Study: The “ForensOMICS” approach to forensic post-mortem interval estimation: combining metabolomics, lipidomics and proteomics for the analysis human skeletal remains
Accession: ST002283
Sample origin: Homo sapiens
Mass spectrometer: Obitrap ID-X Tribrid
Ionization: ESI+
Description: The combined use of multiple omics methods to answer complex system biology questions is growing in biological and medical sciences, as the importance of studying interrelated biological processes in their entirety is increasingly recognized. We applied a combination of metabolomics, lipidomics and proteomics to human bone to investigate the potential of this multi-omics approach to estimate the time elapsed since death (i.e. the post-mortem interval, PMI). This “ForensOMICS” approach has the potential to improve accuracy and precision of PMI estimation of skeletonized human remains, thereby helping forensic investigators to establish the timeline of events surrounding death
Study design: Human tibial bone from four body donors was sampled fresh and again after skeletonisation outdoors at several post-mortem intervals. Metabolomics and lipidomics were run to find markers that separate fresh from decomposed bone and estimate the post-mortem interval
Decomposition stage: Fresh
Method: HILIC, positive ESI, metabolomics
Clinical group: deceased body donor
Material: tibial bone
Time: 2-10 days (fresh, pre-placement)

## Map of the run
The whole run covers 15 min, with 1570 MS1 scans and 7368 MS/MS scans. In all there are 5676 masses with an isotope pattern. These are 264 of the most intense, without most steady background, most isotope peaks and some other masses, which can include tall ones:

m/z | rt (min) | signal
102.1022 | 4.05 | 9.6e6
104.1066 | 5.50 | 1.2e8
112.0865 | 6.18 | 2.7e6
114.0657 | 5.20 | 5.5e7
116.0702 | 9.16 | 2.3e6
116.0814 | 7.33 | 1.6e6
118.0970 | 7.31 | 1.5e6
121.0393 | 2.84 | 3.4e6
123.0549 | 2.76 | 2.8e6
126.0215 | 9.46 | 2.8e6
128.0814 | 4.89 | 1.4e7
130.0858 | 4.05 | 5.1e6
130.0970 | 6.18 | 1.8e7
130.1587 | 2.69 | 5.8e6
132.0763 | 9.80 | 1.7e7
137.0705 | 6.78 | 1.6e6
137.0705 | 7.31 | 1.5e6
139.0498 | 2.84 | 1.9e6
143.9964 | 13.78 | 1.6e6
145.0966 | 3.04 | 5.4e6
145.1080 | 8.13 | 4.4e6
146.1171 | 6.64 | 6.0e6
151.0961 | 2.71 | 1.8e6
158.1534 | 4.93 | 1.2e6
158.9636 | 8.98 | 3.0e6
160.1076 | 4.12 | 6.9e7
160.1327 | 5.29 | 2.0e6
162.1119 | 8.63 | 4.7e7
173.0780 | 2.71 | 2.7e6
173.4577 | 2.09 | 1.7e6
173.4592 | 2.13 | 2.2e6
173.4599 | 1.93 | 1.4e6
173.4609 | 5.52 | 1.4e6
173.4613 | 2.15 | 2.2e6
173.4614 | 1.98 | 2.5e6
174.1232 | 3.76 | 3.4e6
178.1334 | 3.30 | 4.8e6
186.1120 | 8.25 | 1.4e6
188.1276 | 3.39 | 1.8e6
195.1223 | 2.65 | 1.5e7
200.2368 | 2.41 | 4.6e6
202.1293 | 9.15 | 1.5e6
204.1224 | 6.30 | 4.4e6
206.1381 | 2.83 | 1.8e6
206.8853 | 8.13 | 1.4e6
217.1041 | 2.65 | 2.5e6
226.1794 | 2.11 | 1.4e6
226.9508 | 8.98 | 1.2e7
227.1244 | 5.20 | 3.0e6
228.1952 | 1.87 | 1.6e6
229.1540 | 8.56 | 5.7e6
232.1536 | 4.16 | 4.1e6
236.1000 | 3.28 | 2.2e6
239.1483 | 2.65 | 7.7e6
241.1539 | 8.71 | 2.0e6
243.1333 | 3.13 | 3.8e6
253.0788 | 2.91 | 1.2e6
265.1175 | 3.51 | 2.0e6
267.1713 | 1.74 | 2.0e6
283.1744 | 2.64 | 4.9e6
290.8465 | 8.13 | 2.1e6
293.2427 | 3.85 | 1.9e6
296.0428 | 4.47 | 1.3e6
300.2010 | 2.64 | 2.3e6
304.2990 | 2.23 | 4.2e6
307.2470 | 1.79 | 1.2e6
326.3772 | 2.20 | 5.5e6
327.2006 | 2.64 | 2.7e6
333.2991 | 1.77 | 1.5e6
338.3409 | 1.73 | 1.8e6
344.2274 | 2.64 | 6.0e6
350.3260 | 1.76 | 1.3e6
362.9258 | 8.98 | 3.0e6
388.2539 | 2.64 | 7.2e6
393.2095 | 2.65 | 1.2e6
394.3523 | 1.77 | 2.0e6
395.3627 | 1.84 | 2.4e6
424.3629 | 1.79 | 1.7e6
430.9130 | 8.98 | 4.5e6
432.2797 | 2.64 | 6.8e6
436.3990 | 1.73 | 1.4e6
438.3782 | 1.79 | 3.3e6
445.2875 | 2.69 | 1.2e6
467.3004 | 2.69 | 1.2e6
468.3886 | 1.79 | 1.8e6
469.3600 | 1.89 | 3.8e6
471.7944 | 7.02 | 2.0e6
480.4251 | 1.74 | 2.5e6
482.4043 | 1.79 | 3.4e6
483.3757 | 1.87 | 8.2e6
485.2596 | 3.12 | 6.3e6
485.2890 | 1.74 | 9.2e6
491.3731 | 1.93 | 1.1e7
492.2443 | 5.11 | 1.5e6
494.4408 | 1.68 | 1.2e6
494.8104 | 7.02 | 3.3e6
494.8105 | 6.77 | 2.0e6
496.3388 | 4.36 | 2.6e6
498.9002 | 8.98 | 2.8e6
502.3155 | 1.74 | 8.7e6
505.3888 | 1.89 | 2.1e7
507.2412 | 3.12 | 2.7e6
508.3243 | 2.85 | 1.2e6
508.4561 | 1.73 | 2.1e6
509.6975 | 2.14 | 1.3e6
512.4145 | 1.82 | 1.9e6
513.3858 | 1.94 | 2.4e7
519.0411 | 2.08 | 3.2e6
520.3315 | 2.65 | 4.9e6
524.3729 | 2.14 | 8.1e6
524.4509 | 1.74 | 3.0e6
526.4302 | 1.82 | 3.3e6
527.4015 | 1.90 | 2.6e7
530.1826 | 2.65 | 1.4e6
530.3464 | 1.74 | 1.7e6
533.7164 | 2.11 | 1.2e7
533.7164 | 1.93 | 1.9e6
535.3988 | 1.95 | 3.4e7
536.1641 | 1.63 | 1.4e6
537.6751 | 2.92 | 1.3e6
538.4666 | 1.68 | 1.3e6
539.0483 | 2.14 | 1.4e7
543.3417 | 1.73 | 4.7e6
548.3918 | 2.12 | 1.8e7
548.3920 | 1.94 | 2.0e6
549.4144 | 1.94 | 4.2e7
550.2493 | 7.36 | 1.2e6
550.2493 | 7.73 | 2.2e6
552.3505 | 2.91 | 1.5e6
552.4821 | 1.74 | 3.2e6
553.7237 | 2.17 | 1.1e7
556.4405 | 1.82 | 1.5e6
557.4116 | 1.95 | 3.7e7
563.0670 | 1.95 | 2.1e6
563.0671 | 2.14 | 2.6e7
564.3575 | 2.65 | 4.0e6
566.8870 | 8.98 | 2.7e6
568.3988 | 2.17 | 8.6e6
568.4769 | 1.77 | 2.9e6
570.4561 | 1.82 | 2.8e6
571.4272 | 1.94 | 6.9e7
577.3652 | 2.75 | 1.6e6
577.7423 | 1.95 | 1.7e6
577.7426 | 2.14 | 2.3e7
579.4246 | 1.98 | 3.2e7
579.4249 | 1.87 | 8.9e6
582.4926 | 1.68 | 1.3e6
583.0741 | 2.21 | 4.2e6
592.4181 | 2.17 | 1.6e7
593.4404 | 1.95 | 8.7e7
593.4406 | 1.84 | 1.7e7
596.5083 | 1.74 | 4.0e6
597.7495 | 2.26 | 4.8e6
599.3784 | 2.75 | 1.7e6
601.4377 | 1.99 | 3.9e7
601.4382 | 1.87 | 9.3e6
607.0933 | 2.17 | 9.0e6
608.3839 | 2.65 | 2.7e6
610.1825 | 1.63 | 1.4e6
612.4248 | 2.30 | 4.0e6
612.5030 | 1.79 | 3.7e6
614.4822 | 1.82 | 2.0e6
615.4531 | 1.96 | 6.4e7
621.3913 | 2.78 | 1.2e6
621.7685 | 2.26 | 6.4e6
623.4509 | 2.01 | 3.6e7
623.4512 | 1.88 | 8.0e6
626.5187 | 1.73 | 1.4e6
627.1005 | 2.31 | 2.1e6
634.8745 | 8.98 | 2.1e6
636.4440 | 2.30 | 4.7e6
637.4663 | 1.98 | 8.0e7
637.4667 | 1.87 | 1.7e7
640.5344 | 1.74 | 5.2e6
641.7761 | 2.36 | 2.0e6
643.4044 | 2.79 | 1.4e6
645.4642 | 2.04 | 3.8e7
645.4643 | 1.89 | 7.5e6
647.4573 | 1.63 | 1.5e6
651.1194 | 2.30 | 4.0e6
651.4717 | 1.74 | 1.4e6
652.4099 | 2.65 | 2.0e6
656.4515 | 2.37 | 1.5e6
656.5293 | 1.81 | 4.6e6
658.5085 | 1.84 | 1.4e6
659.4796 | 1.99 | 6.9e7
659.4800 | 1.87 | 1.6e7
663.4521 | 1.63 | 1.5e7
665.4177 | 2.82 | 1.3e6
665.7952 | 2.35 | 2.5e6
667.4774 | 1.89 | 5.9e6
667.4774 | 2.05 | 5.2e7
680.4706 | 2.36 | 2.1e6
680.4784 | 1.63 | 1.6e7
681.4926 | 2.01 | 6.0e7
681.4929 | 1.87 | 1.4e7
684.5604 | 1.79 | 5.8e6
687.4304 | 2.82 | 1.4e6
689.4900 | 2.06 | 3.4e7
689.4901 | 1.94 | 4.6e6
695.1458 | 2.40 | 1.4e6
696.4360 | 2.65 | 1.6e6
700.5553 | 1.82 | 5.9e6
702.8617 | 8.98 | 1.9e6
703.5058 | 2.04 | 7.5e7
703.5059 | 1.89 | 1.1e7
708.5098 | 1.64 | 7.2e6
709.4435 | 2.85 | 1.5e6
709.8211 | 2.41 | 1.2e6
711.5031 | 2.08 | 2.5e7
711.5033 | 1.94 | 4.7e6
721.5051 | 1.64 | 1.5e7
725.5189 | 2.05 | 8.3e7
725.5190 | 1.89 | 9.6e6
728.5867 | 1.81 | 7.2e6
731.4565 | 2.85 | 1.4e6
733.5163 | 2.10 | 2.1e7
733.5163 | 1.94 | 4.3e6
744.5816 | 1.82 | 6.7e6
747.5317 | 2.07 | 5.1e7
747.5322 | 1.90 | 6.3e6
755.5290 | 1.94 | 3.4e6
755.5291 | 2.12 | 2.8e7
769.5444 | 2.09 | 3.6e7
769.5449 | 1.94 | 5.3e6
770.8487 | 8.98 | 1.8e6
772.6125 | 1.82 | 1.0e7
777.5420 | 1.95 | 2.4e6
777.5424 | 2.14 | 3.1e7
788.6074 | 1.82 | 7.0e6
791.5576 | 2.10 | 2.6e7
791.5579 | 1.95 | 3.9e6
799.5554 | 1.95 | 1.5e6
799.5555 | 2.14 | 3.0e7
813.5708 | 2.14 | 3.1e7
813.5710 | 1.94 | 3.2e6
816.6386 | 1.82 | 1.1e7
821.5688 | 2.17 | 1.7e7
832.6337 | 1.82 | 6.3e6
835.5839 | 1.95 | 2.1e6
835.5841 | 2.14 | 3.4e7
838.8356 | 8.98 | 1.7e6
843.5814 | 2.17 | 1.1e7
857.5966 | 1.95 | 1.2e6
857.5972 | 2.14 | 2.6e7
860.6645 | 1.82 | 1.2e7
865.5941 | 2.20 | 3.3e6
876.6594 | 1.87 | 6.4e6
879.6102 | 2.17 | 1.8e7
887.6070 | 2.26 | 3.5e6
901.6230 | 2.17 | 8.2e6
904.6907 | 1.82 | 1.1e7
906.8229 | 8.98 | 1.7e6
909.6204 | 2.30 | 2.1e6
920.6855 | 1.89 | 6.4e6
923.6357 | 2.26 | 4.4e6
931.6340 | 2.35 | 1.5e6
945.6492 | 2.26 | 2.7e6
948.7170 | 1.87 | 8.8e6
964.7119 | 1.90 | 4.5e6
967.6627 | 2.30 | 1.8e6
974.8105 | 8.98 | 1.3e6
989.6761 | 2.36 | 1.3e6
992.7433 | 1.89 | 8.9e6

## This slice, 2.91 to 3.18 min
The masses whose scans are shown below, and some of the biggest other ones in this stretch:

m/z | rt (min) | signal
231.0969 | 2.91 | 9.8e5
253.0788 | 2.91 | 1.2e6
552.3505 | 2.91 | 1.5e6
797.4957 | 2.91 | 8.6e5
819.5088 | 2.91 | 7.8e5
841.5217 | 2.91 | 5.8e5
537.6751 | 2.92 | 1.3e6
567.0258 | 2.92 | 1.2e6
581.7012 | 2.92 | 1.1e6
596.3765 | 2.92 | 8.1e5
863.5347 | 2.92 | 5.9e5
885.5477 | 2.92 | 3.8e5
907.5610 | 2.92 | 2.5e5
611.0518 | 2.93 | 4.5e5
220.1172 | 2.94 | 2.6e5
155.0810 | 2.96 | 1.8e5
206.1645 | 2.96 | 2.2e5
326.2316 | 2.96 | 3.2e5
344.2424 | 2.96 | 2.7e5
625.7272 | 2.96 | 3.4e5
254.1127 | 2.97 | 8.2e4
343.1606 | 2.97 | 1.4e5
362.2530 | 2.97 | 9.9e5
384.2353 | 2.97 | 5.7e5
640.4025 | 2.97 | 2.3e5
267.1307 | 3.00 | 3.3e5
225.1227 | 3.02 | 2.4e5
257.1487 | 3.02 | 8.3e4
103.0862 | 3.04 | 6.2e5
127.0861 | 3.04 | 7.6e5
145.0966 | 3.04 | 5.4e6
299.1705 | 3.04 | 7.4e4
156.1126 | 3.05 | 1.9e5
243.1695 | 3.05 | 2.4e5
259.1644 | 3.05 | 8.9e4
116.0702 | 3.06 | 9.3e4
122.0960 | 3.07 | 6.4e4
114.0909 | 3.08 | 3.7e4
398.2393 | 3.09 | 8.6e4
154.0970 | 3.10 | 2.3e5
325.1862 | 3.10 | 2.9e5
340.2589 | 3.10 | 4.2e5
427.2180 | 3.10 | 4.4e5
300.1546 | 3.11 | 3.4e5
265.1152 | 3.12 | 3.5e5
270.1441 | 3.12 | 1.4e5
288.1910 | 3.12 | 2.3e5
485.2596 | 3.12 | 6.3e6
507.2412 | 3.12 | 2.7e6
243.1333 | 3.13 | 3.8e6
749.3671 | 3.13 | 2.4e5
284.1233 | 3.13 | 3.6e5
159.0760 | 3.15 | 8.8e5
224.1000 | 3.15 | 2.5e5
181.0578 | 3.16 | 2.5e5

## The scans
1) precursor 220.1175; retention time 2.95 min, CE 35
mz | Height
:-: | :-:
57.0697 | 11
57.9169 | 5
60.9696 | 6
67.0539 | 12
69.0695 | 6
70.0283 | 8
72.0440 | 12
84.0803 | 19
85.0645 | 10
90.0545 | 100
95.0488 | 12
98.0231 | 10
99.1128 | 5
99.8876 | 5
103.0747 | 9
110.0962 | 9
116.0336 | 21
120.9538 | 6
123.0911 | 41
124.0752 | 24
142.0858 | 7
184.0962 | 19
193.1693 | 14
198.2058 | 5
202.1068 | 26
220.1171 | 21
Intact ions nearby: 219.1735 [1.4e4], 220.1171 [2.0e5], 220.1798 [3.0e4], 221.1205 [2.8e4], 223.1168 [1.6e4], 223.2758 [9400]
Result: [M+H]+ of C9H17NO5, probably pantothenic acid, CC(C)(CO)C(O)C(=O)NCCC(=O)O.
Ranked candidates for C9H17NO5 [M+H]+: pantothenic acid, CC(C)(CO)C(O)C(=O)NCCC(=O)O: 0.83 | other: 0.17
Assigned peaks: 220.1171 C9H18NO5+ precursor | 202.1068 C9H16NO4+ | 184.0962 C9H14NO3+ | 142.0858 C7H12NO2+ | 124.0752 C7H10NO+ | 116.0336 C4H6NO3+ (piece *C(=O)NCCC(=O)O) | 110.0962 C7H12N+ | 103.0747 C5H11O2+ (piece *C(O)C(C)(C)CO) | 98.0231 C4H4NO2+ | 95.0488 C6H7O+ | 90.0545 C3H8NO2+ | 85.0645 C5H9O+ | 84.0803 C5H10N+ | 72.0440 C3H6NO+ | 70.0283 C3H4NO+ | 69.0695 C5H9+ | 67.0539 C5H7+ | 57.0697 C4H9+

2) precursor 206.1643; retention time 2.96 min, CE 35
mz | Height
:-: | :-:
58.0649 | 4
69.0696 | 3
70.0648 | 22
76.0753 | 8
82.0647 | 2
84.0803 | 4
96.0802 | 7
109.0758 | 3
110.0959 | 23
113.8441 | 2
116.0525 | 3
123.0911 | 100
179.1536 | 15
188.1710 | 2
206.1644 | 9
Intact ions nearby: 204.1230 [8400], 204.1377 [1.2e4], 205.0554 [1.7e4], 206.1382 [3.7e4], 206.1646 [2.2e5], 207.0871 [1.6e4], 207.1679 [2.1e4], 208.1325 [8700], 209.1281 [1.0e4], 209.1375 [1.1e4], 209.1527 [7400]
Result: Best ion formula, uncertain: C12H20N3+. This ion alone may not settle the call.
Assigned peaks: 206.1644 C12H20N3+ precursor | 179.1536 C11H19N2+ | 123.0911 C7H11N2+ | 110.0959 C7H12N+ | 96.0802 C6H10N+ | 84.0803 C5H10N+ | 70.0648 C4H8N+

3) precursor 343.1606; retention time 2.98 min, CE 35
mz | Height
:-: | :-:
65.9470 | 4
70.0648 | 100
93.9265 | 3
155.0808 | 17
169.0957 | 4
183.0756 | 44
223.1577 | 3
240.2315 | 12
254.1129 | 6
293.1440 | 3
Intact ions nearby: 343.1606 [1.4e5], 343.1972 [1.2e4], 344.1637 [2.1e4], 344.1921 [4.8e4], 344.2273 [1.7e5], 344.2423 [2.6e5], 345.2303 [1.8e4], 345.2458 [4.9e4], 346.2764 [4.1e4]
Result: C14H23N4O6+; most likely C14H22N4O6 as [M+H]+. No structure assigned.
Ranked candidates for C14H22N4O6 [M+H]+: CC(NC(=O)C(C)NC(=O)C1CCCN1C(=O)CNC=O)C(=O)O (in silico): 0.21 | other: 0.79
Assigned peaks: 254.1129 C11H16N3O4+ | 183.0756 C8H11N2O3+ | 155.0808 C7H11N2O2+ | 70.0648 C4H8N+

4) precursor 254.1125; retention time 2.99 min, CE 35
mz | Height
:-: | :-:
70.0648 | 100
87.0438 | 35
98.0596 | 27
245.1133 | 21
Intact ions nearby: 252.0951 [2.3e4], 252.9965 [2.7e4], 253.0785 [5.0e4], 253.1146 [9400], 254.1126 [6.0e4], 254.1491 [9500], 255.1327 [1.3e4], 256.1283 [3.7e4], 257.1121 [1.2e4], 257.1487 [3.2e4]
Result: Ion formula C11H16N3O4+; adduct and structure open.
Assigned peaks: 98.0596 C5H8NO+ | 87.0438 C4H7O2+ | 70.0648 C4H8N+

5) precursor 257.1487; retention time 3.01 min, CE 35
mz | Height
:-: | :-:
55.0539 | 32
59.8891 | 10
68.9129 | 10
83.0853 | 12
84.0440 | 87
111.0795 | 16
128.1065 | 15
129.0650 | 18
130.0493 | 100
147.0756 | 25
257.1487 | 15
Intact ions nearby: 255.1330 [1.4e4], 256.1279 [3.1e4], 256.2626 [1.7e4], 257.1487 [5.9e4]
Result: C12H21N2O4+; most likely C12H20N2O4 as [M+H]+. No structure assigned. Class: Carboxylic acids and derivatives.
Ranked candidates for C12H20N2O4 [M+H]+: 5-amino-2-(hept-2-enoylamino)-5-oxopentanoic acid, CCCCC=CC(=O)NC(CCC(N)=O)C(=O)O (in silico): 0.06 | N(2)-[(2E)-3-methylhex-2-enoyl]-glutamine, CCCC(C)=CC(=O)NC(CCC(N)=O)C(=O)O: 0.04 | other: 0.90
Assigned peaks: 257.1487 C12H21N2O4+ precursor | 147.0756 C5H11N2O3+ | 130.0493 C5H8NO3+ | 129.0650 C5H9N2O2+ | 128.1065 C7H14NO+ | 111.0795 C7H11O+ | 84.0440 C4H6NO+ | 83.0853 C6H11+ | 55.0539 C4H7+

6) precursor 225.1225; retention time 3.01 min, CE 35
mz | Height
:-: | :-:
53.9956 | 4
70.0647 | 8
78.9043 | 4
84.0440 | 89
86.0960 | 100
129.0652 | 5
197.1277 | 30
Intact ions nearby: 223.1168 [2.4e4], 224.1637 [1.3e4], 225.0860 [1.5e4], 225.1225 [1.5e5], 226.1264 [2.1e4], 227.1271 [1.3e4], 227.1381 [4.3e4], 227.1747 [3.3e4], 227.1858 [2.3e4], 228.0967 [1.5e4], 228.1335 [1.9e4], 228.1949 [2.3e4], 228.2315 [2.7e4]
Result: Ion formula C11H17N2O3+; adduct and structure open.
Ranked candidates: Pyroglutamylleucine, CC(C)CC(NC(=O)C1CCC(=O)N1)C(=O)O as [M+H-H2O]+: 0.14 | CC(C)CC1NC(=O)C(CCC(=O)O)NC1=O as [M+H-H2O]+: 0.13 | CC(C)CC1NC(=O)C2CC(=O)CN2C1=O as [M+H]+ (in silico): 0.03 | other: 0.70
Assigned peaks: 197.1277 C10H17N2O2+ | 129.0652 C5H9N2O2+ | 86.0960 C5H12N+ | 84.0440 C4H6NO+ | 70.0647 C4H8N+

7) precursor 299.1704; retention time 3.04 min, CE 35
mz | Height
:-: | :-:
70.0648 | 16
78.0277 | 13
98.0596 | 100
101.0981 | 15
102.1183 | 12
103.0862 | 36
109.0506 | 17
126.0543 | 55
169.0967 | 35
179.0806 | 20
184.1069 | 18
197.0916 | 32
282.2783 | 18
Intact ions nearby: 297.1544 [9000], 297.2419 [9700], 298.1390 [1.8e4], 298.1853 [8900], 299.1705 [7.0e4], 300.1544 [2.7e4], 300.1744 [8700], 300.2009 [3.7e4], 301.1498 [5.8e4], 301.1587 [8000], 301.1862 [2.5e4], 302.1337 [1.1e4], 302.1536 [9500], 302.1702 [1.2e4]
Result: C13H23N4O4+; most likely C13H22N4O4 as [M+H]+. No structure assigned. Class: Carboxylic acids and derivatives.
Assigned peaks: 197.0916 C9H13N2O3+ | 184.1069 C8H14N3O2+ | 179.0806 C9H11N2O2+ | 169.0967 C8H13N2O2+ | 126.0543 C6H8NO2+ | 109.0506 C4H5N4+ | 103.0862 C4H11N2O+ | 98.0596 C5H8NO+ | 70.0648 C4H8N+

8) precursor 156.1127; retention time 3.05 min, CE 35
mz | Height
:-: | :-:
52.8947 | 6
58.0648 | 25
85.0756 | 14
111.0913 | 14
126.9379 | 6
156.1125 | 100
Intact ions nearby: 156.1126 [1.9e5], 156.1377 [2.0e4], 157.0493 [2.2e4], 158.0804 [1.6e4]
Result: C7H14N3O+; most likely C7H13N3O as [M+H]+. No structure assigned.
Ranked candidates: C[N+]1(CCNC=O)C=NCC1 as [M]+: 0.08 | CC1CC2C(=O)NCCN2N1 as [M+H]+: 0.04 | 6-amino-1,2,3,6,7,8-hexahydropyrazolo[1,2-a]pyridazin-5-one, NC1CCN2CCCN2C1=O as [M+H]+: 0.04 | 2,3,4,6,7,8,9,9a-octahydropyrazino[1,2-a]pyrazin-1-one, O=C1NCCN2CCNCC12 as [M+H]+: 0.03 | other: 0.81
Assigned peaks: 156.1125 C7H14N3O+ precursor | 111.0913 C6H11N2+ | 85.0756 C4H9N2+ | 58.0648 C3H8N+

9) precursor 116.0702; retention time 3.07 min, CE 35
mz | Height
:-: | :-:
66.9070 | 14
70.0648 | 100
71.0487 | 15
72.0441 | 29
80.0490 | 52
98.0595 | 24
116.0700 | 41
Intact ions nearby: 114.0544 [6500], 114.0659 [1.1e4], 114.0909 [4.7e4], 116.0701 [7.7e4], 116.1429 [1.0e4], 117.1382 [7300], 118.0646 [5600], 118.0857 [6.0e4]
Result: Ion formula C5H10NO2+; adduct and structure open. Possibly formed in the source.
Assigned peaks: 116.0700 C5H10NO2+ precursor | 98.0595 C5H8NO+ | 80.0490 C5H6N+ | 72.0441 C3H6NO+ | 71.0487 C4H7O+ | 70.0648 C4H8N+

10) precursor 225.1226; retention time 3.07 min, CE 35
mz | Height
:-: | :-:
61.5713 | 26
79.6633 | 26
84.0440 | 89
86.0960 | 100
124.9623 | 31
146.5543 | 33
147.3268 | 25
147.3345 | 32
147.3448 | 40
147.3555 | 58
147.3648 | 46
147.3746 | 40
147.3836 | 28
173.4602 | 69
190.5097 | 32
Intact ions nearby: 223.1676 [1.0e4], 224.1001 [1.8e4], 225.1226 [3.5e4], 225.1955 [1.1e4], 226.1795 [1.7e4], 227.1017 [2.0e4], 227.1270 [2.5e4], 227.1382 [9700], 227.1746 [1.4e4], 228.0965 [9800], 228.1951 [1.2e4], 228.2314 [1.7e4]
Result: Ion formula C11H17N2O3+; adduct and structure open. Much of the strong signal is not assigned to this ion.

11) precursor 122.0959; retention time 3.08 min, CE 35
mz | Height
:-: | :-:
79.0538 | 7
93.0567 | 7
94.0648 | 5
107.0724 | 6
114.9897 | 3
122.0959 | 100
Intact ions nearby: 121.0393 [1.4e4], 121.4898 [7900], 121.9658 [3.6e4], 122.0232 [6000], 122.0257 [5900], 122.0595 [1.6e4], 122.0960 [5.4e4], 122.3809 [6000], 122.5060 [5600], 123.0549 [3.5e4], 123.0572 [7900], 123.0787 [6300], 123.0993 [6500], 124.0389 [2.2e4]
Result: C8H12N+; most likely C8H11N as [M+H]+. No structure assigned.
Ranked candidates for C8H11N [M+H]+: N-ethylaniline, CCNc1ccccc1: 0.37 | 5-Ethyl-2-methylpyridine, CCc1ccc(C)nc1: 0.18 | 2-Ethylaniline, CCc1ccccc1N: 0.07 | other: 0.38
Assigned peaks: 122.0959 C8H12N+ precursor | 107.0724 C7H9N+• | 94.0648 C6H8N+ | 93.0567 C6H7N+• | 79.0538 C6H7+

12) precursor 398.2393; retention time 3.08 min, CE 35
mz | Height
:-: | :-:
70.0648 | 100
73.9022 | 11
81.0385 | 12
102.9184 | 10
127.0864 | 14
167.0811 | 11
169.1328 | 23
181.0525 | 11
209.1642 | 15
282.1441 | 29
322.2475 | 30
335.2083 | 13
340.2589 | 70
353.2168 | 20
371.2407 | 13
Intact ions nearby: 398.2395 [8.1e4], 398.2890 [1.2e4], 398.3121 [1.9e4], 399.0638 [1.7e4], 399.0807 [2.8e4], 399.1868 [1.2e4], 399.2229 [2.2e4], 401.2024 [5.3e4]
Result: Precursor loses CH3NO to 353.2168. No confident formula. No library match.

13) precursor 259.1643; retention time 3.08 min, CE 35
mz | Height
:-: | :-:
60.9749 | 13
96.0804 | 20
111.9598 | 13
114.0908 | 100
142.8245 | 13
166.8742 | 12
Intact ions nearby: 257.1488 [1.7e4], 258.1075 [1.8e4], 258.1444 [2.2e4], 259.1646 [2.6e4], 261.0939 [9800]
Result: Best ion formula, uncertain: C12H23N2O4+. Class: Carboxylic acids and derivatives.
Assigned peaks: 114.0908 C6H12NO+ | 96.0804 C6H10N+

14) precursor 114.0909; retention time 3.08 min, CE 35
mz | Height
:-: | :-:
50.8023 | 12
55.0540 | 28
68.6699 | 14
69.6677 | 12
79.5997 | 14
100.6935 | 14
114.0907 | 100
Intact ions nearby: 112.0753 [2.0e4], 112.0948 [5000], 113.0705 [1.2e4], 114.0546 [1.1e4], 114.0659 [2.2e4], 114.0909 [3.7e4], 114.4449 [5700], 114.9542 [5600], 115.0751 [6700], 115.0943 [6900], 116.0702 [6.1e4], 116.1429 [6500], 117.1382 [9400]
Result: Ion formula C6H12NO+; adduct and structure open. This scan alone may not settle the call. The spectrum may be mixed.

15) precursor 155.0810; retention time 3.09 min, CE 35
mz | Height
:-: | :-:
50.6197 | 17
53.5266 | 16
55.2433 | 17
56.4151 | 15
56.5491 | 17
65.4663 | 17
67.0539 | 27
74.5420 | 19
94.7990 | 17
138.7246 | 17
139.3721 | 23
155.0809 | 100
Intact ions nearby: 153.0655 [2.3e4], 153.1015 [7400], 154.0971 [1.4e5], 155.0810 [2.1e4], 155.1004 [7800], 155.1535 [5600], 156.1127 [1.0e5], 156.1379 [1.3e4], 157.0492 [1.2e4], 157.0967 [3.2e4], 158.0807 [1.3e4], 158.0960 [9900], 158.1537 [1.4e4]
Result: Comes out with scan 3, which has this ion among its fragments, so it may be a piece broken off in the ion source. From this scan alone: Ion formula C7H11N2O2+; adduct and structure open. This scan alone may not settle the call. Much of the strong signal is not assigned to this ion.

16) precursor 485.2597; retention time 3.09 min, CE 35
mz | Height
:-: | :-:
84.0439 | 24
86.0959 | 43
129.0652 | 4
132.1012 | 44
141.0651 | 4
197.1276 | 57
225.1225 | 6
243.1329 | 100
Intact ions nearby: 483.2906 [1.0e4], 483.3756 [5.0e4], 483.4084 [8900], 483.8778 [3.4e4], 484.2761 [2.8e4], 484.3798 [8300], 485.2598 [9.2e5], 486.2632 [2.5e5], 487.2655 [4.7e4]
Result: Best ion formula, uncertain: C22H37N4O8+. Class: Carboxylic acids and derivatives.
Assigned peaks: 243.1329 C11H19N2O4+ | 225.1225 C11H17N2O3+ | 197.1276 C10H17N2O2+ | 132.1012 C6H14NO2+ | 129.0652 C5H9N2O2+ | 86.0959 C5H12N+ | 84.0439 C4H6NO+

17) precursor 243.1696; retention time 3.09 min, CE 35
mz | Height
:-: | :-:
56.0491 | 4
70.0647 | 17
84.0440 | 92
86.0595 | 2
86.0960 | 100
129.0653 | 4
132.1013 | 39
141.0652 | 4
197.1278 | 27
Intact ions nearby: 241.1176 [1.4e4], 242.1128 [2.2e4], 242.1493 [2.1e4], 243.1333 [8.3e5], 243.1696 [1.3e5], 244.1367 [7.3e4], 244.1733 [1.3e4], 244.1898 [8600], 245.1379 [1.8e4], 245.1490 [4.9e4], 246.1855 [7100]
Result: Best ion formula, uncertain: C12H23N2O3+. Class: Carboxylic acids and derivatives. The spectrum may be mixed.
Assigned peaks: 197.1278 C10H17N2O2+ | 132.1013 C6H14NO2+ | 86.0960 C5H12N+ | 84.0440 C4H6NO+ | 70.0647 C4H8N+

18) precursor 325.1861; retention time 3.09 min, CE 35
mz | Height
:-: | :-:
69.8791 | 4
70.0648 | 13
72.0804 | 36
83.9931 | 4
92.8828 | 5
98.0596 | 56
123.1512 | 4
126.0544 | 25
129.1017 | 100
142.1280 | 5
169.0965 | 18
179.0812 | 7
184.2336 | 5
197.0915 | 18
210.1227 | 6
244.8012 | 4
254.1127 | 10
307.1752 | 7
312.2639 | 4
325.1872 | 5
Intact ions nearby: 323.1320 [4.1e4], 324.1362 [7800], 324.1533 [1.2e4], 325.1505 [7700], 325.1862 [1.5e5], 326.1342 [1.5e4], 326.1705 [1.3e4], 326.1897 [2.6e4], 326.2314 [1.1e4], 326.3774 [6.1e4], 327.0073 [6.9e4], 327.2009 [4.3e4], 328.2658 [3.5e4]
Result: C15H25N4O4+; most likely C15H24N4O4 as [M+H]+. No structure assigned. Class: Carboxylic acids and derivatives.
Ranked candidates for C15H24N4O4 [M+H]+: CC(NC(=O)C1CCCN1C=O)C(=O)NCC(=O)N1CCCC1 (in silico): 0.16 | other: 0.84
Assigned peaks: 325.1872 C15H25N4O4+ precursor | 307.1752 C15H23N4O3+ | 254.1127 C11H16N3O4+ | 210.1227 C10H16N3O2+ | 197.0915 C9H13N2O3+ | 179.0812 C9H11N2O2+ | 169.0965 C8H13N2O2+ | 129.1017 C6H13N2O+ | 126.0544 C6H8NO2+ | 98.0596 C5H8NO+ | 72.0804 C4H10N+ | 70.0648 C4H8N+

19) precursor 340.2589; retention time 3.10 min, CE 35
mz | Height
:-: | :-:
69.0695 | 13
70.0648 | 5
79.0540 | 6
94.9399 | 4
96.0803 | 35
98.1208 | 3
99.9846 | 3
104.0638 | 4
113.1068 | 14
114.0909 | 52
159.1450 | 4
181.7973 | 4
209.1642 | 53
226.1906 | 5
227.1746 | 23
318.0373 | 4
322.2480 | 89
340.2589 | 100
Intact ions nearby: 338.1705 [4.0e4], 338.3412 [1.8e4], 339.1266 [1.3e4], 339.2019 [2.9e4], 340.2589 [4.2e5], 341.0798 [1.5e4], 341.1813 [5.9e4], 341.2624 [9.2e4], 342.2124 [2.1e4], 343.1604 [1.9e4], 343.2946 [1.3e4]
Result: [M+H]+ of C18H33N3O3, probably O=C1CCCCCNC(=O)CCCCCNC(=O)CCCCCN1. Class: Lactams.
Ranked candidates for C18H33N3O3 [M+H]+: O=C1CCCCCNC(=O)CCCCCNC(=O)CCCCCN1: 0.75 | other: 0.25
Assigned peaks: 340.2589 C18H34N3O3+ precursor | 322.2480 C18H32N3O2+ | 227.1746 C12H23N2O2+ | 226.1906 C12H24N3O+ | 209.1642 C12H21N2O+ | 114.0909 C6H12NO+ | 113.1068 C6H13N2+ | 96.0803 C6H10N+ | 79.0540 C6H7+ | 70.0648 C4H8N+ | 69.0695 C5H9+

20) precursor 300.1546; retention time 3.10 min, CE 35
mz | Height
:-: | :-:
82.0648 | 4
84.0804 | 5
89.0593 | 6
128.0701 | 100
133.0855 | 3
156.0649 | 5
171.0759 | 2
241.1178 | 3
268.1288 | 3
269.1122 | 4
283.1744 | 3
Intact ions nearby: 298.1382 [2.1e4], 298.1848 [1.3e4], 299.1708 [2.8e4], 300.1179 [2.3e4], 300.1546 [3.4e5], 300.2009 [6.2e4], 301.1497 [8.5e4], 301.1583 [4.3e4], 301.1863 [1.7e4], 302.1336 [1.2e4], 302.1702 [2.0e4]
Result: C13H22N3O5+; most likely C13H21N3O5 as [M+H]+. No structure assigned. Class: Carboxylic acids and derivatives.
Assigned peaks: 269.1122 C12H17N2O5+ | 156.0649 C7H10NO3+ | 128.0701 C6H10NO2+ | 89.0593 C4H9O2+ | 84.0804 C5H10N+ | 82.0648 C5H8N+

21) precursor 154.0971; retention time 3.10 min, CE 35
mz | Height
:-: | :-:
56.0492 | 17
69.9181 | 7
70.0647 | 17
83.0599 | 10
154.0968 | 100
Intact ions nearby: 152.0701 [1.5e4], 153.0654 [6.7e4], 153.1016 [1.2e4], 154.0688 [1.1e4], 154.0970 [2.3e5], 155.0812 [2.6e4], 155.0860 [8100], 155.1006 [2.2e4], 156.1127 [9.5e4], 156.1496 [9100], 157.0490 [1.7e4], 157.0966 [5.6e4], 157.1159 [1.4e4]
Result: Ion formula C7H12N3O+; adduct and structure open.
Assigned peaks: 154.0968 C7H12N3O+ precursor | 83.0599 C4H7N2+ | 70.0647 C4H8N+ | 56.0492 C3H6N+

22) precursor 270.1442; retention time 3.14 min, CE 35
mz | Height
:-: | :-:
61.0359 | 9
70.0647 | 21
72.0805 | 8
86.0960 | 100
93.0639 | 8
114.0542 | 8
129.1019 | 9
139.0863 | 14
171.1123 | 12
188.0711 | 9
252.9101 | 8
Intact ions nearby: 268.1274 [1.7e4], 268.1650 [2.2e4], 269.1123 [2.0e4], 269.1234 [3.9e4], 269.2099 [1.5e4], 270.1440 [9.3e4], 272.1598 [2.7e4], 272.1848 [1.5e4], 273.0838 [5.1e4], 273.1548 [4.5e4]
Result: Best ion formula, uncertain: C12H20N3O4+.
Assigned peaks: 171.1123 C8H15N2O2+ | 139.0863 C7H11N2O+ | 129.1019 C6H13N2O+ | 114.0542 C5H8NO2+ | 86.0960 C5H12N+ | 72.0805 C4H10N+ | 70.0647 C4H8N+

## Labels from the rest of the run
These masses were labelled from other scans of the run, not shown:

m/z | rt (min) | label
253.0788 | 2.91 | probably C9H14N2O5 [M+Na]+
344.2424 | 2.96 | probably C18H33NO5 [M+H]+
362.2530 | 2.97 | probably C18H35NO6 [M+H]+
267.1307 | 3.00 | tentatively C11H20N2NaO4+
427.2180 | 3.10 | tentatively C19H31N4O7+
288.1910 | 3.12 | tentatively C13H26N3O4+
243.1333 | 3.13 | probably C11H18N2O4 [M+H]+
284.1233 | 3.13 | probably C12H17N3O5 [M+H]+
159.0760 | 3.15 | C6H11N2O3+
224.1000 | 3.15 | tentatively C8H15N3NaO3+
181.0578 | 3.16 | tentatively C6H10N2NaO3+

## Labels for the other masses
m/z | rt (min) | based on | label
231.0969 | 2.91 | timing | probably [M+H]+ of the molecule that gives 253.0788 (C9H14N2O5)
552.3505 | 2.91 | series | probably an ethoxylated polymer, in a series 44.026 Da apart in neutral mass
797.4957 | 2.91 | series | probably an ethoxylated polymer, in a series 44.026 Da apart in neutral mass
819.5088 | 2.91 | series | probably an ethoxylated polymer, in a series 44.026 Da apart in neutral mass
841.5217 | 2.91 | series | probably an ethoxylated polymer, in a series 44.026 Da apart in neutral mass
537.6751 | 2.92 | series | probably an ethoxylated polymer, in a series 44.026 Da apart in neutral mass
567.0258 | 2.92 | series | probably an ethoxylated polymer, in a series 44.026 Da apart in neutral mass
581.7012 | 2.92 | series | probably an ethoxylated polymer, in a series 44.026 Da apart in neutral mass
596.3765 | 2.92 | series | probably an ethoxylated polymer, in a series 44.026 Da apart in neutral mass
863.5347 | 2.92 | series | probably an ethoxylated polymer, in a series 44.026 Da apart in neutral mass
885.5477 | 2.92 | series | probably an ethoxylated polymer, in a series 44.026 Da apart in neutral mass
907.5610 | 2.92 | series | probably an ethoxylated polymer, in a series 44.026 Da apart in neutral mass
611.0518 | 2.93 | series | probably an ethoxylated polymer, in a series 44.026 Da apart in neutral mass
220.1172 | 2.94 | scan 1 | likely pantothenic acid, C9H17NO5 [M+H]+
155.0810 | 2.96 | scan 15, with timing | C7H11N2O2+, probably an in-source fragment of the molecule that gives 343.1606 (C14H22N4O6)
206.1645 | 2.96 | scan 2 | tentatively C12H20N3+
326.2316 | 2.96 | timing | probably [M+H-2H2O]+ of the molecule that gives 362.2530 (C18H35NO6)
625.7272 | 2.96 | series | probably an ethoxylated polymer, in a series 44.026 Da apart in neutral mass
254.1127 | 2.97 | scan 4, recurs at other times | C11H16N3O4+ (perhaps background, or a peak's tail)
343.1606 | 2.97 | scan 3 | probably C14H22N4O6 [M+H]+
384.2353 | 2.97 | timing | probably [M+Na]+ of the molecule that gives 362.2530 (C18H35NO6)
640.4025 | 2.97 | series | probably an ethoxylated polymer, in a series 44.026 Da apart in neutral mass
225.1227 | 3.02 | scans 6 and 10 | C11H17N2O3+
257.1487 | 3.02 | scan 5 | probably C12H20N2O4 [M+H]+
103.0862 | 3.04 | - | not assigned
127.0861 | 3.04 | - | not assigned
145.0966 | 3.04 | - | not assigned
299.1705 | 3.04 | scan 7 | probably C13H22N4O4 [M+H]+
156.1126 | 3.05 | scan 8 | probably C7H13N3O [M+H]+
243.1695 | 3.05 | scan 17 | tentatively C12H23N2O3+ (the spectrum may be mixed)
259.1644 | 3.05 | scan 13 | tentatively C12H23N2O4+
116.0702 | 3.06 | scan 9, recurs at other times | C5H10NO2+ (perhaps background, or a peak's tail)
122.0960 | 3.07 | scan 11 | probably C8H11N [M+H]+
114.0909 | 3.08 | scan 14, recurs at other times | probably C6H12NO+ (the spectrum may be mixed) (perhaps background, or a peak's tail)
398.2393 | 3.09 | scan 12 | not assigned
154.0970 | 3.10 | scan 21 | C7H12N3O+
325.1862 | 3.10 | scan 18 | probably C15H24N4O4 [M+H]+
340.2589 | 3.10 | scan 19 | likely O=C1CCCCCNC(=O)CCCCCNC(=O)CCCCCN1, C18H33N3O3 [M+H]+, usually a lab contaminant
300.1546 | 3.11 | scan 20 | probably C13H21N3O5 [M+H]+
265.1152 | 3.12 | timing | probably [M+Na]+ of the molecule that gives 243.1333 (C11H18N2O4)
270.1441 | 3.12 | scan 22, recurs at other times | tentatively C12H20N3O4+ (perhaps background, or a peak's tail)
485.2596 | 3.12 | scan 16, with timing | probably [2M+H]+ of the molecule that gives 243.1333 (C11H18N2O4)
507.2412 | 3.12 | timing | probably [2M+Na]+ of the molecule that gives 243.1333 (C11H18N2O4)
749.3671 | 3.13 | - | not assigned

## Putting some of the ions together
- At 2.91 min, 2 masses probably come from one molecule, C9H14N2O5: 253.0788 [M+Na]+ and 231.0969 [M+H]+.
- At 2.97 min, 2 masses probably come from one molecule, C14H22N4O6: 343.1606 [M+H]+ and 155.0810 fragment.
- At 2.97 min, 3 masses probably come from one molecule, C18H35NO6: 362.2530 [M+H]+, 384.2353 [M+Na]+ and 326.2316 [M+H-2H2O]+.
- At 3.13 min, 4 masses probably come from one molecule, C11H18N2O4: 243.1333 [M+H]+, 265.1152 [M+Na]+, 485.2596 [2M+H]+ and 507.2412 [2M+Na]+.